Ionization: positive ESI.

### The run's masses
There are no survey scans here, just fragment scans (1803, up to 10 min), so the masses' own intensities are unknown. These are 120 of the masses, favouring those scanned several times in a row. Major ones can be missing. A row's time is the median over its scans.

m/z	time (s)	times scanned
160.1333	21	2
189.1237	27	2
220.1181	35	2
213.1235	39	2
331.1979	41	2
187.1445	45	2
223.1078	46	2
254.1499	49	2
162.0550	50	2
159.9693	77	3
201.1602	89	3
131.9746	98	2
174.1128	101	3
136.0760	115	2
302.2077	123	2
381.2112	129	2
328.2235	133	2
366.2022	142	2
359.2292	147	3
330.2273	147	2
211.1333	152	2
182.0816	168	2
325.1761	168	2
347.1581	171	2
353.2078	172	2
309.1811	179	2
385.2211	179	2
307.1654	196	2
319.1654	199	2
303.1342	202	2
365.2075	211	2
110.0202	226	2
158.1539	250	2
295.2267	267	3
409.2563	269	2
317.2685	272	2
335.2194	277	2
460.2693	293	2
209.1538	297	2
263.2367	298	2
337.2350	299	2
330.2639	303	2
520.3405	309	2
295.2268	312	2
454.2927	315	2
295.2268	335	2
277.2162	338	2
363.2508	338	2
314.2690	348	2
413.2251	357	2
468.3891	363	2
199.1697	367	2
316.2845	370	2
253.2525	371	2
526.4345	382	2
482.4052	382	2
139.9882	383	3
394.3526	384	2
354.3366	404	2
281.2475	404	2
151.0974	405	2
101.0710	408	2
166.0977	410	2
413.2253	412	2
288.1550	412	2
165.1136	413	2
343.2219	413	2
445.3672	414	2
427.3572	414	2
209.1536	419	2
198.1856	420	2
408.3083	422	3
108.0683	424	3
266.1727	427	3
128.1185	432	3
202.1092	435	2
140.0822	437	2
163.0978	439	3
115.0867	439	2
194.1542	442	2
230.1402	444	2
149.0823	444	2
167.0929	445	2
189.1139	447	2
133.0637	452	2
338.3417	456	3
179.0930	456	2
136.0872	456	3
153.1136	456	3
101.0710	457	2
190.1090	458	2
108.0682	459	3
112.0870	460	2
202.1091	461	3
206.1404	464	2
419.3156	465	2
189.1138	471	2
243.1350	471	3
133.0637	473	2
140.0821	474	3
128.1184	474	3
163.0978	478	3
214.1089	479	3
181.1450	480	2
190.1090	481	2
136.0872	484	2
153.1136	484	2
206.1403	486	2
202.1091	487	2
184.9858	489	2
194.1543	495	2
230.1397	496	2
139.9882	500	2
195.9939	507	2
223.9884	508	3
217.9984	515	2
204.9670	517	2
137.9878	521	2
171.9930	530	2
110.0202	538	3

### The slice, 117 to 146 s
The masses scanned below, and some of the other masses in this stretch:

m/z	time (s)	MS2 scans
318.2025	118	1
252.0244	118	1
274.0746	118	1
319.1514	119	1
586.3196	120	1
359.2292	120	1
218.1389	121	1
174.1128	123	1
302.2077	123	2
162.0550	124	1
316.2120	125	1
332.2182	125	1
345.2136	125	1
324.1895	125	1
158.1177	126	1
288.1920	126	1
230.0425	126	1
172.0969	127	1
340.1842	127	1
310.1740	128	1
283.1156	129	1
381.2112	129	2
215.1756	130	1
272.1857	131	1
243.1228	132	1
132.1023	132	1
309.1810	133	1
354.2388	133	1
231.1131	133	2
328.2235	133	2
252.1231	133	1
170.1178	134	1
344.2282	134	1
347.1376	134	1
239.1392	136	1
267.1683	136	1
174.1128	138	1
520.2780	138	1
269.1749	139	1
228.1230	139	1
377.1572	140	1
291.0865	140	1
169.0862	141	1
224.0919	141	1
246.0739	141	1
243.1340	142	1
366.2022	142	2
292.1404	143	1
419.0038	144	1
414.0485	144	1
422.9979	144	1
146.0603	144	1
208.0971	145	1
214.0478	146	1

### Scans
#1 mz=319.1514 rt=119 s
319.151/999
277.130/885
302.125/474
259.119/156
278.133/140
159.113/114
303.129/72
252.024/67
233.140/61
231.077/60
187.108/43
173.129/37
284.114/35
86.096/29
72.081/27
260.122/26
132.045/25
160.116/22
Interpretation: Best ion formula, uncertain: C14H19N6O3+. (p = 0.77).
Fragment ions:
- 319.151 C14H19N6O3+ (precursor)
- 302.125 C14H16N5O3+ (loss of NH3)
- 277.130 C13H17N4O3+ (loss of CH2N2)
- 259.119 C13H15N4O2+ (loss of CH4N2O)
- 233.140 C12H17N4O+ (loss of C2H2N2O2)
- 231.077 C12H11N2O3+ (loss of C2H8N4)
- 187.108 C8H15N2O3+
- 159.113 C7H15N2O2+

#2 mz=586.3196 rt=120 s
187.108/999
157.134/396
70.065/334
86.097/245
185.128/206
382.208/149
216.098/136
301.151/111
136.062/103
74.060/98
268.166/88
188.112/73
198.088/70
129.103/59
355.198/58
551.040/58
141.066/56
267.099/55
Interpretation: Ion C25H44N7O9+, likely [M+H]+ of C25H43N7O9; structure open. (p = 0.92). Class: Polypeptides.
Fragment ions:
- 301.151 C12H21N4O5+
- 268.166 C13H22N3O3+
- 216.098 C8H14N3O4+
- 198.088 C8H12N3O3+
- 187.108 C8H15N2O3+
- 185.128 C9H17N2O2+
- 157.134 C8H17N2O+
- 141.066 C6H9N2O2+
- 136.062 C5H6N5+
- 129.103 C6H13N2O+
- 86.097 C5H12N+
- 74.060 C3H8NO+
- 70.065 C4H8N+

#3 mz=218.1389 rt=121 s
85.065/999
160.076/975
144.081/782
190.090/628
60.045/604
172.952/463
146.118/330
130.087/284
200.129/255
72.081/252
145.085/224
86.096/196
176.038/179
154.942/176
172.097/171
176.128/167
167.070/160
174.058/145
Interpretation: The ion is C10H20NO4+.

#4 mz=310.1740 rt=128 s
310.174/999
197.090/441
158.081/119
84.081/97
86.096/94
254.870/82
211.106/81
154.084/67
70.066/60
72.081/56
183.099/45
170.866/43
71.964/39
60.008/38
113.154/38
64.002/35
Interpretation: Ion C13H25N3NaO4+, likely [M+Na]+ of C13H25N3O4; structure open. (p = 0.92).
Fragment ions:
- 310.174 C13H25N3NaO4+ (precursor)
- 211.106 C8H16N2NaO3+ (loss of C5H9NO)
- 197.090 C7H14N2NaO3+
- 183.099 C8H16NaO3+
- 158.081 C7H12NO3+
- 154.084 C6H13NNaO2+
- 86.096 C5H12N+
- 84.081 C5H10N+
- 72.081 C4H10N+
- 70.066 C4H8N+
- 60.008 CH2NO2+

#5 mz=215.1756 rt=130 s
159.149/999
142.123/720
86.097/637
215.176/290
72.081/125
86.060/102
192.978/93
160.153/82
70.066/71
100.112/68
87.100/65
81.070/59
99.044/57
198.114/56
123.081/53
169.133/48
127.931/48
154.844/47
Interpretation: Likely N-[5-(propanoylamino)pentyl]propanamide, CCC(=O)NCCCCCNC(=O)CC (C11H22N2O2, [M+H]+). (p = 0.72). Class: Carboxylic acids and derivatives.
Structure candidates for C11H22N2O2 [M+H]+, most likely first:
- N-[5-(propanoylamino)pentyl]propanamide, CCC(=O)NCCCCCNC(=O)CC (72%)
- none of these (28%)
Fragment ions:
- 215.176 C11H23N2O2+ (precursor)
- 169.133 C9H17N2O+ (loss of C2H6O)
- 159.149 C8H19N2O+ (loss of C3H4O)
- 142.123 C8H16NO+ (loss of C3H7NO)
- 123.081 C8H11O+
- 100.112 C6H14N+
- 99.044 C5H7O2+
- 86.097 C5H12N+
- 86.060 C4H8NO+
- 81.070 C6H9+
- 72.081 C4H10N+
- 70.066 C4H8N+

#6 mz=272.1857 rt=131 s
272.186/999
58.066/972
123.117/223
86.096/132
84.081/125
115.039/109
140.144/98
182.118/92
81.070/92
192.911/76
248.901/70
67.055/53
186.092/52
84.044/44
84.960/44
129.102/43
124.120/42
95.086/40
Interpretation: Ion C14H26NO4+, likely [M+H]+ of C14H25NO4; structure open. (p = 0.93). Class: Fatty Acyls.
Structure candidates for C14H25NO4 [M+H]+, most likely first:
- COC(=O)CCC(=O)OC1CC(C)(C)NC(C)(C)C1 (25%)
- CC1(C)CC(OC(=O)CCCC(=O)O)CC(C)(C)N1 (23%)
- CC(CC(=O)OC1CC(C)(C)NC(C)(C)C1)C(=O)O (4%)
- none of these (48%)
Fragment ions:
- 272.186 C14H26NO4+ (precursor)
- 182.118 C10H16NO2+ (loss of C4H10O2)
- 140.144 C9H18N+
- 123.117 C9H15+
- 115.039 C5H7O3+
- 95.086 C7H11+
- 86.096 C5H12N+
- 84.081 C5H10N+
- 84.044 C4H6NO+
- 81.070 C6H9+
- 67.055 C5H7+
- 58.066 C3H8N+

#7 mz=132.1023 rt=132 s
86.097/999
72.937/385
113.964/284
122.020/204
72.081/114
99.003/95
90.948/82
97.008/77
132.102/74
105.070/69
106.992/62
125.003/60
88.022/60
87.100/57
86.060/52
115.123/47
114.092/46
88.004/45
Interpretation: Ion C6H14NO2+, likely [M+H]+ of C6H13NO2; structure open. (p = 0.97). Class: Carboxylic acids and derivatives.
Structure candidates for C6H13NO2 [M+H]+, most likely first:
- Leucine, CC(C)CC(N)C(=O)O (29%)
- Isoleucine, CCC(C)C(N)C(=O)O (12%)
- Norleucine, CCCCC(N)C(=O)O (5%)
- none of these (54%)
Fragment ions:
- 132.102 C6H14NO2+ (precursor)
- 114.092 C6H12NO+ (loss of H2O)
- 86.097 C5H12N+ (loss of CH2O2)
- 86.060 C4H8NO+ (loss of C2H6O)
- 72.081 C4H10N+ (loss of C2H4O2)

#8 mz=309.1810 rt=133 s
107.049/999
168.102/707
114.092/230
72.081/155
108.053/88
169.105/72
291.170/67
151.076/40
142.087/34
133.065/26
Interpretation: Ion C16H25N2O4+, likely [M+H]+ of C16H24N2O4; structure open. (p = 0.88).
Structure candidates for C16H24N2O4 [M+H]+, most likely first:
- CC(=O)NC(C(=O)NC(CO)Cc1ccc(O)cc1)C(C)C (in silico) (19%)
- none of these (81%)
Fragment ions:
- 291.170 C16H23N2O3+ (loss of H2O)
- 168.102 C9H14NO2+
- 114.092 C6H12NO+
- 107.049 C7H7O+
- 72.081 C4H10N+

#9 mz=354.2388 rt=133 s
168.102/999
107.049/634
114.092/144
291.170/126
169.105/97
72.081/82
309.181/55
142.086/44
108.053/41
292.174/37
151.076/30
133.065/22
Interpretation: Ion C18H32N3O4+, likely [M+NH4]+ of C18H28N2O4; structure open. (p = 0.74).
Fragment ions:
- 309.181 C16H25N2O4+ (loss of C2H7N)
- 291.170 C16H23N2O3+
- 168.102 C9H14NO2+
- 142.086 C7H12NO2+
- 114.092 C6H12NO+
- 107.049 C7H7O+
- 72.081 C4H10N+

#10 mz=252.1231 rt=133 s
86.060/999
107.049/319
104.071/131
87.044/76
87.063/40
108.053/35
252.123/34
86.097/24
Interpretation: Ion C13H18NO4+, likely [M+H]+ of C13H17NO4; structure open. (p = 0.97). Class: Carboxylic acids and derivatives.
Structure candidates for C13H17NO4 [M+H]+, most likely first:
- O=C(O)CCCNC(=O)CCc1ccc(O)cc1 (in silico) (21%)
- none of these (79%)
Fragment ions:
- 252.123 C13H18NO4+ (precursor)
- 107.049 C7H7O+
- 104.071 C4H10NO2+
- 87.044 C4H7O2+
- 86.060 C4H8NO+

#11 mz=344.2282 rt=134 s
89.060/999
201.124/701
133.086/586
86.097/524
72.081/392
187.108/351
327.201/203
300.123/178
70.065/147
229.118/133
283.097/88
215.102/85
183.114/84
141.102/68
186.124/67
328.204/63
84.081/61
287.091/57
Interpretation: The ion is C14H34NO8+. (p = 1.00). Class: Organooxygen compounds.
Fragment ions:
- 327.201 C14H31O8+ (loss of NH3)
- 133.086 C6H13O3+
- 89.060 C4H9O2+

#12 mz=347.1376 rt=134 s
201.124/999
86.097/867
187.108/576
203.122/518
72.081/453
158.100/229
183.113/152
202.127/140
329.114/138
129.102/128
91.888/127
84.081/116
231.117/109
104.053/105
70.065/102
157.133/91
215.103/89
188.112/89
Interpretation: Elutes with scan 8, and together they fit one molecule, C16H24N2O4, as [M+H]+ there and [M+K]+ here. Without that clue: Fragments with one fitting formula: 157.133 C8H17N2O+, 129.102 C6H13N2O+, 86.097 C5H12N+, 84.081 C5H10N+, 72.081 C4H10N+, 70.065 C4H8N+. No confident formula. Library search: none.

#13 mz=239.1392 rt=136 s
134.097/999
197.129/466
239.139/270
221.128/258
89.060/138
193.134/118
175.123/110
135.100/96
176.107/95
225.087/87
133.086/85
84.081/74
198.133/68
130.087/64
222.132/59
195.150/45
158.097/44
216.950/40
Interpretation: Ion C12H19N2O3+, likely [M+H]+ of C12H18N2O3; structure open. (p = 0.95). Class: Carboxylic acids and derivatives.
Structure candidates for C12H18N2O3 [M+H]+, most likely first:
- CC(=O)NC(CCCCn1cccc1)C(=O)O (in silico) (13%)
- CC(=O)c1cccn1CCCCC(N)C(=O)O (in silico) (6%)
- none of these (81%)
Fragment ions:
- 239.139 C12H19N2O3+ (precursor)
- 221.128 C12H17N2O2+ (loss of H2O)
- 197.129 C10H17N2O2+ (loss of C2H2O)
- 195.150 C11H19N2O+ (loss of CO2)
- 193.134 C11H17N2O+ (loss of CH2O2)
- 176.107 C11H14NO+ (loss of CH5NO2)
- 175.123 C11H15N2+ (loss of CH2O2 + H2O)
- 158.097 C11H12N+
- 134.097 C9H12N+
- 130.087 C6H12NO2+
- 84.081 C5H10N+

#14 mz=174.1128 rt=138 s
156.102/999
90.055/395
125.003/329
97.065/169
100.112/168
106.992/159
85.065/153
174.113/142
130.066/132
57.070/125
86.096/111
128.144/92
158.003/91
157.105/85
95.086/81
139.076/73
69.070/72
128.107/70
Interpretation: Ion C8H16NO3+, likely [M+H]+ of C8H15NO3; structure open. (p = 0.75).
Fragment ions:
- 174.113 C8H16NO3+ (precursor)
- 156.102 C8H14NO2+ (loss of H2O)
- 139.076 C8H11O2+ (loss of H2O + NH3)
- 128.107 C7H14NO+ (loss of CH2O2)
- 100.112 C6H14N+ (loss of C2H2O3)
- 97.065 C6H9O+ (loss of C2H7NO2)
- 95.086 C7H11+ (loss of CH5NO3)
- 90.055 C3H8NO2+ (loss of C5H8O)
- 86.096 C5H12N+ (loss of C3H4O3)
- 85.065 C5H9O+ (loss of C3H7NO2)
- 69.070 C5H9+
- 57.070 C4H9+

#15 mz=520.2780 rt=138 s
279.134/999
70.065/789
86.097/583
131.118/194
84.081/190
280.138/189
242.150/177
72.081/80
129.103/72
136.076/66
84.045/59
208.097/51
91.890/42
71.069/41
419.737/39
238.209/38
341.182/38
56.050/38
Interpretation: Ion C25H38N5O7+, likely [M+H]+ of C25H37N5O7; structure open. (p = 0.95).
Structure candidates for C25H37N5O7 [M+H]+, most likely first:
- CC(C)CC(N)C(=O)NC(CCC(N)=O)C(=O)N1CCCC1C(=O)NC(Cc1ccc(O)cc1)C(=O)O (in silico) (17%)
- none of these (83%)
Fragment ions:
- 279.134 C14H19N2O4+
- 242.150 C11H20N3O3+
- 208.097 C11H14NO3+
- 136.076 C8H10NO+
- 131.118 C6H15N2O+
- 129.103 C6H13N2O+
- 86.097 C5H12N+
- 84.081 C5H10N+
- 84.045 C4H6NO+
- 72.081 C4H10N+
- 70.065 C4H8N+

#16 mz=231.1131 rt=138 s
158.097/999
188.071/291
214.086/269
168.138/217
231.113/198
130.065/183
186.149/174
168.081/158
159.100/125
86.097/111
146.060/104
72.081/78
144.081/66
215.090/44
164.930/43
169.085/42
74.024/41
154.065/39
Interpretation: Level 3: C13H14N2O2 | [M+H]+ | Tetrahydroharman-3-carboxylic acid or isomer | c1cccc2[nH]c3c(c12)CC(C(=O)O)NC3C.
Fragment ions:
- 231.113 C13H15N2O2+ (precursor)
- 214.086 C13H12NO2+ (loss of NH3)
- 188.071 C11H10NO2+ (loss of C2H5N)
- 168.081 C12H10N+ (loss of CH5NO2)
- 158.097 C11H12N+ (loss of C2H3NO2)
- 154.065 C11H8N+ (loss of C2H7NO2)
- 146.060 C9H8NO+ (loss of C4H7NO)
- 144.081 C10H10N+ (loss of C3H5NO2)
- 130.065 C9H8N+
- 74.024 C2H4NO2+

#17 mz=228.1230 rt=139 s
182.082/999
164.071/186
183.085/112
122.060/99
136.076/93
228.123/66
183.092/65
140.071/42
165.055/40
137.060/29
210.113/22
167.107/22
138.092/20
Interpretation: Ion C11H18NO4+, likely [M+H]+ of C11H17NO4; structure open. (p = 0.94).
Fragment ions:
- 228.123 C11H18NO4+ (precursor)
- 182.082 C9H12NO3+ (loss of C2H6O)
- 165.055 C9H9O3+
- 164.071 C9H10NO2+
- 140.071 C7H10NO2+ (loss of C4H8O2)
- 136.076 C8H10NO+ (loss of C3H8O3)
- 122.060 C7H8NO+

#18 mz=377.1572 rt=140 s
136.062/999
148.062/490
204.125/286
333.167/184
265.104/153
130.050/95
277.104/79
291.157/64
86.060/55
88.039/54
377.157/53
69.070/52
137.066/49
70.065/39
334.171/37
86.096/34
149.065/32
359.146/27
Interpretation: Best ion formula, uncertain: C16H21N6O5+. (p = 0.53).
Fragment ions:
- 377.157 C16H21N6O5+ (precursor)
- 333.167 C15H21N6O3+ (loss of CO2)
- 291.157 C13H19N6O2+ (loss of C3H2O3)
- 277.104 C11H13N6O3+
- 265.104 C10H13N6O3+
- 204.125 C10H14N5+
- 148.062 C6H6N5+
- 136.062 C5H6N5+
- 130.050 C5H8NO3+
- 88.039 C3H6NO2+
- 86.060 C4H8NO+
- 69.070 C5H9+

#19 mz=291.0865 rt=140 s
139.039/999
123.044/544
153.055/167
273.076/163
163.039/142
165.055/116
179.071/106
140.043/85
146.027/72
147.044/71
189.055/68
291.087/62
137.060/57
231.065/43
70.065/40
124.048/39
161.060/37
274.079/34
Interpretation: Tentative: epicatechin (C15H14O6, [M+H]+), Oc1cc(O)c2c(c1)OC(c1ccc(O)c(O)c1)C(O)C2, or a close isomer. Could also be 3`,4,4`,5,7-Pentahydroxyflavan (Oc1cc(O)c2c(c1)OC(c1ccc(O)c(O)c1)CC2O).
Fragment ions:
- 291.087 C15H15O6+ (precursor)
- 189.055 C11H9O3+
- 179.071 C10H11O3+
- 165.055 C9H9O3+
- 163.039 C9H7O3+
- 161.060 C10H9O2+
- 147.044 C9H7O2+
- 139.039 C7H7O3+
- 123.044 C7H7O2+

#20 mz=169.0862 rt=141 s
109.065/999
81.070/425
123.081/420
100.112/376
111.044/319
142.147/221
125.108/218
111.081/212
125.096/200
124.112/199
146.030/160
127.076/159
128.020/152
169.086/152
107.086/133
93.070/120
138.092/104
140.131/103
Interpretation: Ion C9H13O3+, likely [M+H]+ of C9H12O3; structure open. (p = 0.92).
Structure candidates for C9H12O3 [M+H]+, most likely first:
- 3-methyl-2-(3-oxobutyl)-2H-furan-5-one, CC(=O)CCC1OC(=O)C=C1C (8%)
- CC(=O)CCC1=C(C)COC1=O (in silico) (4%)
- none of these (88%)
Fragment ions:
- 169.086 C9H13O3+ (precursor)
- 127.076 C7H11O2+ (loss of C2H2O)
- 125.096 C8H13O+ (loss of CO2)
- 123.081 C8H11O+ (loss of CH2O2)
- 111.081 C7H11O+ (loss of C2H2O2)
- 111.044 C6H7O2+ (loss of C3H6O)
- 109.065 C7H9O+ (loss of C2H4O2)
- 107.086 C8H11+ (loss of CH2O3)
- 93.070 C7H9+ (loss of C2H4O3)
- 81.070 C6H9+ (loss of C3H4O3)

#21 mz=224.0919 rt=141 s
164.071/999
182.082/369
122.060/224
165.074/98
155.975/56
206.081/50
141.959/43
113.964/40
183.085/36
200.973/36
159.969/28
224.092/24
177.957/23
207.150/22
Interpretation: Ion C11H14NO4+, likely [M+H]+ of C11H13NO4; structure open. (p = 0.99).
Structure candidates for C11H13NO4 [M+H]+, most likely first:
- 3-(3-acetamido-4-hydroxyphenyl)propanoic acid, CC(=O)Nc1cc(CCC(=O)O)ccc1O (26%)
- none of these (74%)
Fragment ions:
- 224.092 C11H14NO4+ (precursor)
- 206.081 C11H12NO3+ (loss of H2O)
- 182.082 C9H12NO3+ (loss of C2H2O)
- 164.071 C9H10NO2+ (loss of C2H4O2)
- 122.060 C7H8NO+

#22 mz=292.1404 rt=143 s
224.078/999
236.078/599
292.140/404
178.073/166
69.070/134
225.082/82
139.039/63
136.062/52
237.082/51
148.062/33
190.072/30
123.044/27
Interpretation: Level 4: C13H17N5O3 | [M+H]+.
Fragment ions:
- 292.140 C13H18N5O3+ (precursor)
- 236.078 C9H10N5O3+ (loss of C4H8)
- 224.078 C8H10N5O3+ (loss of C5H8)
- 178.073 C7H8N5O+
- 139.039 C7H7O3+
- 136.062 C5H6N5+
- 69.070 C5H9+

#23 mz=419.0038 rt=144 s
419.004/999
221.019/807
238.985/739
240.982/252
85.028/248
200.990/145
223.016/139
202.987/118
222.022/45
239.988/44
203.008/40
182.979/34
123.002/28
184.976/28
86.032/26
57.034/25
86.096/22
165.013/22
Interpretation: C12H19Cl3O8, [M+Na]+: Sucralose or an isomer (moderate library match). OCC1OC(OC2(CCl)OC(CCl)C(O)C2O)C(O)C(O)C1Cl.
Fragment ions:
- 419.004 C12H19Cl3NaO8+ (precursor)
- 238.985 C6H10Cl2NaO4+
- 221.019 C6H11ClNaO5+
- 203.008 C6H9ClNaO4+
- 85.028 C4H5O2+

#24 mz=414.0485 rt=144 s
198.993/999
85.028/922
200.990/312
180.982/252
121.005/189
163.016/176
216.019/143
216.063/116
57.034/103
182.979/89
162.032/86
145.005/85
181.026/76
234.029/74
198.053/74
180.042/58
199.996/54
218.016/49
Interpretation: Appears at about the same time as scan 23, and together they fit one molecule, C12H19Cl3O8, as [M+Na]+ there and [M+NH4]+ here. [M+NH4]+ of C12H19Cl3O8; probably Sucralose, OCC1OC(OC2(CCl)OC(CCl)C(O)C2O)C(O)C(O)C1Cl or a near isomer. (p = 0.88). Class: Organooxygen compounds.
Structure candidates for C12H19Cl3O8 [M+NH4]+, most likely first:
- Sucralose, OCC1OC(OC2(CCl)OC(CCl)C(O)C2O)C(O)C(O)C1Cl (46%)
- OCC1OC(CCl)(OC2OC(CCl)C(Cl)C(O)C2O)C(O)C1O (8%)
- OC1C(CCl)OC(OC2(CCl)OC(CCl)C(O)C2O)C(O)C1O (6%)
- OCC1(OC2OC(CCl)C(Cl)C(O)C2O)OC(CCl)C(O)C1O (5%)
- none of these (35%)
Fragment ions:
- 234.029 C6H14Cl2NO4+
- 216.063 C6H15ClNO5+
- 216.019 C6H12Cl2NO3+
- 198.993 C6H9Cl2O3+
- 198.053 C6H13ClNO4+
- 181.026 C6H10ClO4+
- 180.982 C6H7Cl2O2+
- 180.042 C6H11ClNO3+
- 163.016 C6H8ClO3+
- 162.032 C6H9ClNO2+
- 145.005 C6H6ClO2+
- 121.005 C4H6ClO2+
- 85.028 C4H5O2+
- 57.034 C3H5O+

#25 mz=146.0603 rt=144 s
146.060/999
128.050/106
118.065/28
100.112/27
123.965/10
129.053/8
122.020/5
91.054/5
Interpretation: The ion is C9H8NO+. (p = 1.00).
Fragment ions:
- 146.060 C9H8NO+ (precursor)
- 128.050 C9H6N+ (loss of H2O)
- 118.065 C8H8N+ (loss of CO)
- 91.054 C7H7+ (loss of C2HNO)

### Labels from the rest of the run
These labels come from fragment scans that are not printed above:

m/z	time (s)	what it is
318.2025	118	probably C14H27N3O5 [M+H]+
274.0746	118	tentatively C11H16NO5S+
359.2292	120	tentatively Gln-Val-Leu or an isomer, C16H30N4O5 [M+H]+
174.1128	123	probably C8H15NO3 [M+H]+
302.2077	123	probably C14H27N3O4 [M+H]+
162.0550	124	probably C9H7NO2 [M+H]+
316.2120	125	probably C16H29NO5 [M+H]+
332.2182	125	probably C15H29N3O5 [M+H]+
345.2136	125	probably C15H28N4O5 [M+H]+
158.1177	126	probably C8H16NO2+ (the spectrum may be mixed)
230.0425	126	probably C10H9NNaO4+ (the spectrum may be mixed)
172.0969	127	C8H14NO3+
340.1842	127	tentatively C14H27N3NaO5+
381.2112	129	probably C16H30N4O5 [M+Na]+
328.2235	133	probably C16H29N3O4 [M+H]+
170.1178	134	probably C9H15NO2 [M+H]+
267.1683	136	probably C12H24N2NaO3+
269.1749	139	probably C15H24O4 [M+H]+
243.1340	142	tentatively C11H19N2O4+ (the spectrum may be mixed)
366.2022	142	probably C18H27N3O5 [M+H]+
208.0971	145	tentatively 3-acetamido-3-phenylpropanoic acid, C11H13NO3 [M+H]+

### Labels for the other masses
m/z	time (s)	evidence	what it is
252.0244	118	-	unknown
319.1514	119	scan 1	tentatively C14H19N6O3+
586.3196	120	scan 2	probably C25H43N7O9 [M+H]+
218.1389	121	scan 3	probably C10H20NO4+
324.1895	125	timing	probably [M+Na]+ of the molecule that gives 302.2077 (C14H27N3O4)
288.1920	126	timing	probably [M+H]+ of the molecule that gives 310.1740 (C13H25N3O4)
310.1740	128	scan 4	probably C13H25N3O4 [M+Na]+
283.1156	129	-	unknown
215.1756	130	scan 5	likely N-[5-(propanoylamino)pentyl]propanamide, C11H22N2O2 [M+H]+, usually a lab contaminant
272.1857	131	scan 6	probably C14H25NO4 [M+H]+
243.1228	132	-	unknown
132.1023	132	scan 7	probably C6H13NO2 [M+H]+
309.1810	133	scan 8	probably C16H24N2O4 [M+H]+
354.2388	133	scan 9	probably C18H28N2O4 [M+NH4]+
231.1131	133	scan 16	tentatively Tetrahydroharman-3-carboxylic acid or an isomer, C13H14N2O2 [M+H]+
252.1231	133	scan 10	probably C13H17NO4 [M+H]+
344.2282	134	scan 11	C14H34NO8+
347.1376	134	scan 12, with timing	probably [M+K]+ of the molecule that gives 309.1810 (C16H24N2O4)
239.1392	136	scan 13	probably C12H18N2O3 [M+H]+
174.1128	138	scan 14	probably C8H15NO3 [M+H]+
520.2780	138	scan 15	probably C25H37N5O7 [M+H]+
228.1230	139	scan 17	probably C11H17NO4 [M+H]+
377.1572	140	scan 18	tentatively C16H21N6O5+
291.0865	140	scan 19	tentatively epicatechin or an isomer, C15H14O6 [M+H]+
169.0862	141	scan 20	probably C9H12O3 [M+H]+
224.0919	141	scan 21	probably C11H13NO4 [M+H]+
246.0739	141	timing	probably [M+Na]+ of the molecule that gives 224.0919 (C11H13NO4)
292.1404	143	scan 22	probably C13H17N5O3 [M+H]+
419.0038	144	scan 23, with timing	probably [M+Na]+ of the molecule that gives 414.0485 (likely Sucralose or an isomer)
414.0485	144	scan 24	likely Sucralose or an isomer, C12H19Cl3O8 [M+NH4]+
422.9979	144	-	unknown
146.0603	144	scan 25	C9H8NO+
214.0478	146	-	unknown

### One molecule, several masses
- At 123 s, 2 masses probably come from one molecule, C14H27N3O4: 302.2077 [M+H]+ and 324.1895 [M+Na]+.
- At 128 s, 2 masses probably come from one molecule, C13H25N3O4: 310.1740 [M+Na]+ and 288.1920 [M+H]+.
- At 133 s, 2 masses probably come from one molecule, C16H24N2O4: 309.1810 [M+H]+ and 347.1376 [M+K]+.
- At 141 s, 2 masses probably come from one molecule, C11H13NO4: 224.0919 [M+H]+ and 246.0739 [M+Na]+.
- At 144 s, 2 masses probably come from one molecule, likely Sucralose or an isomer (C12H19Cl3O8): 414.0485 [M+NH4]+ and 419.0038 [M+Na]+.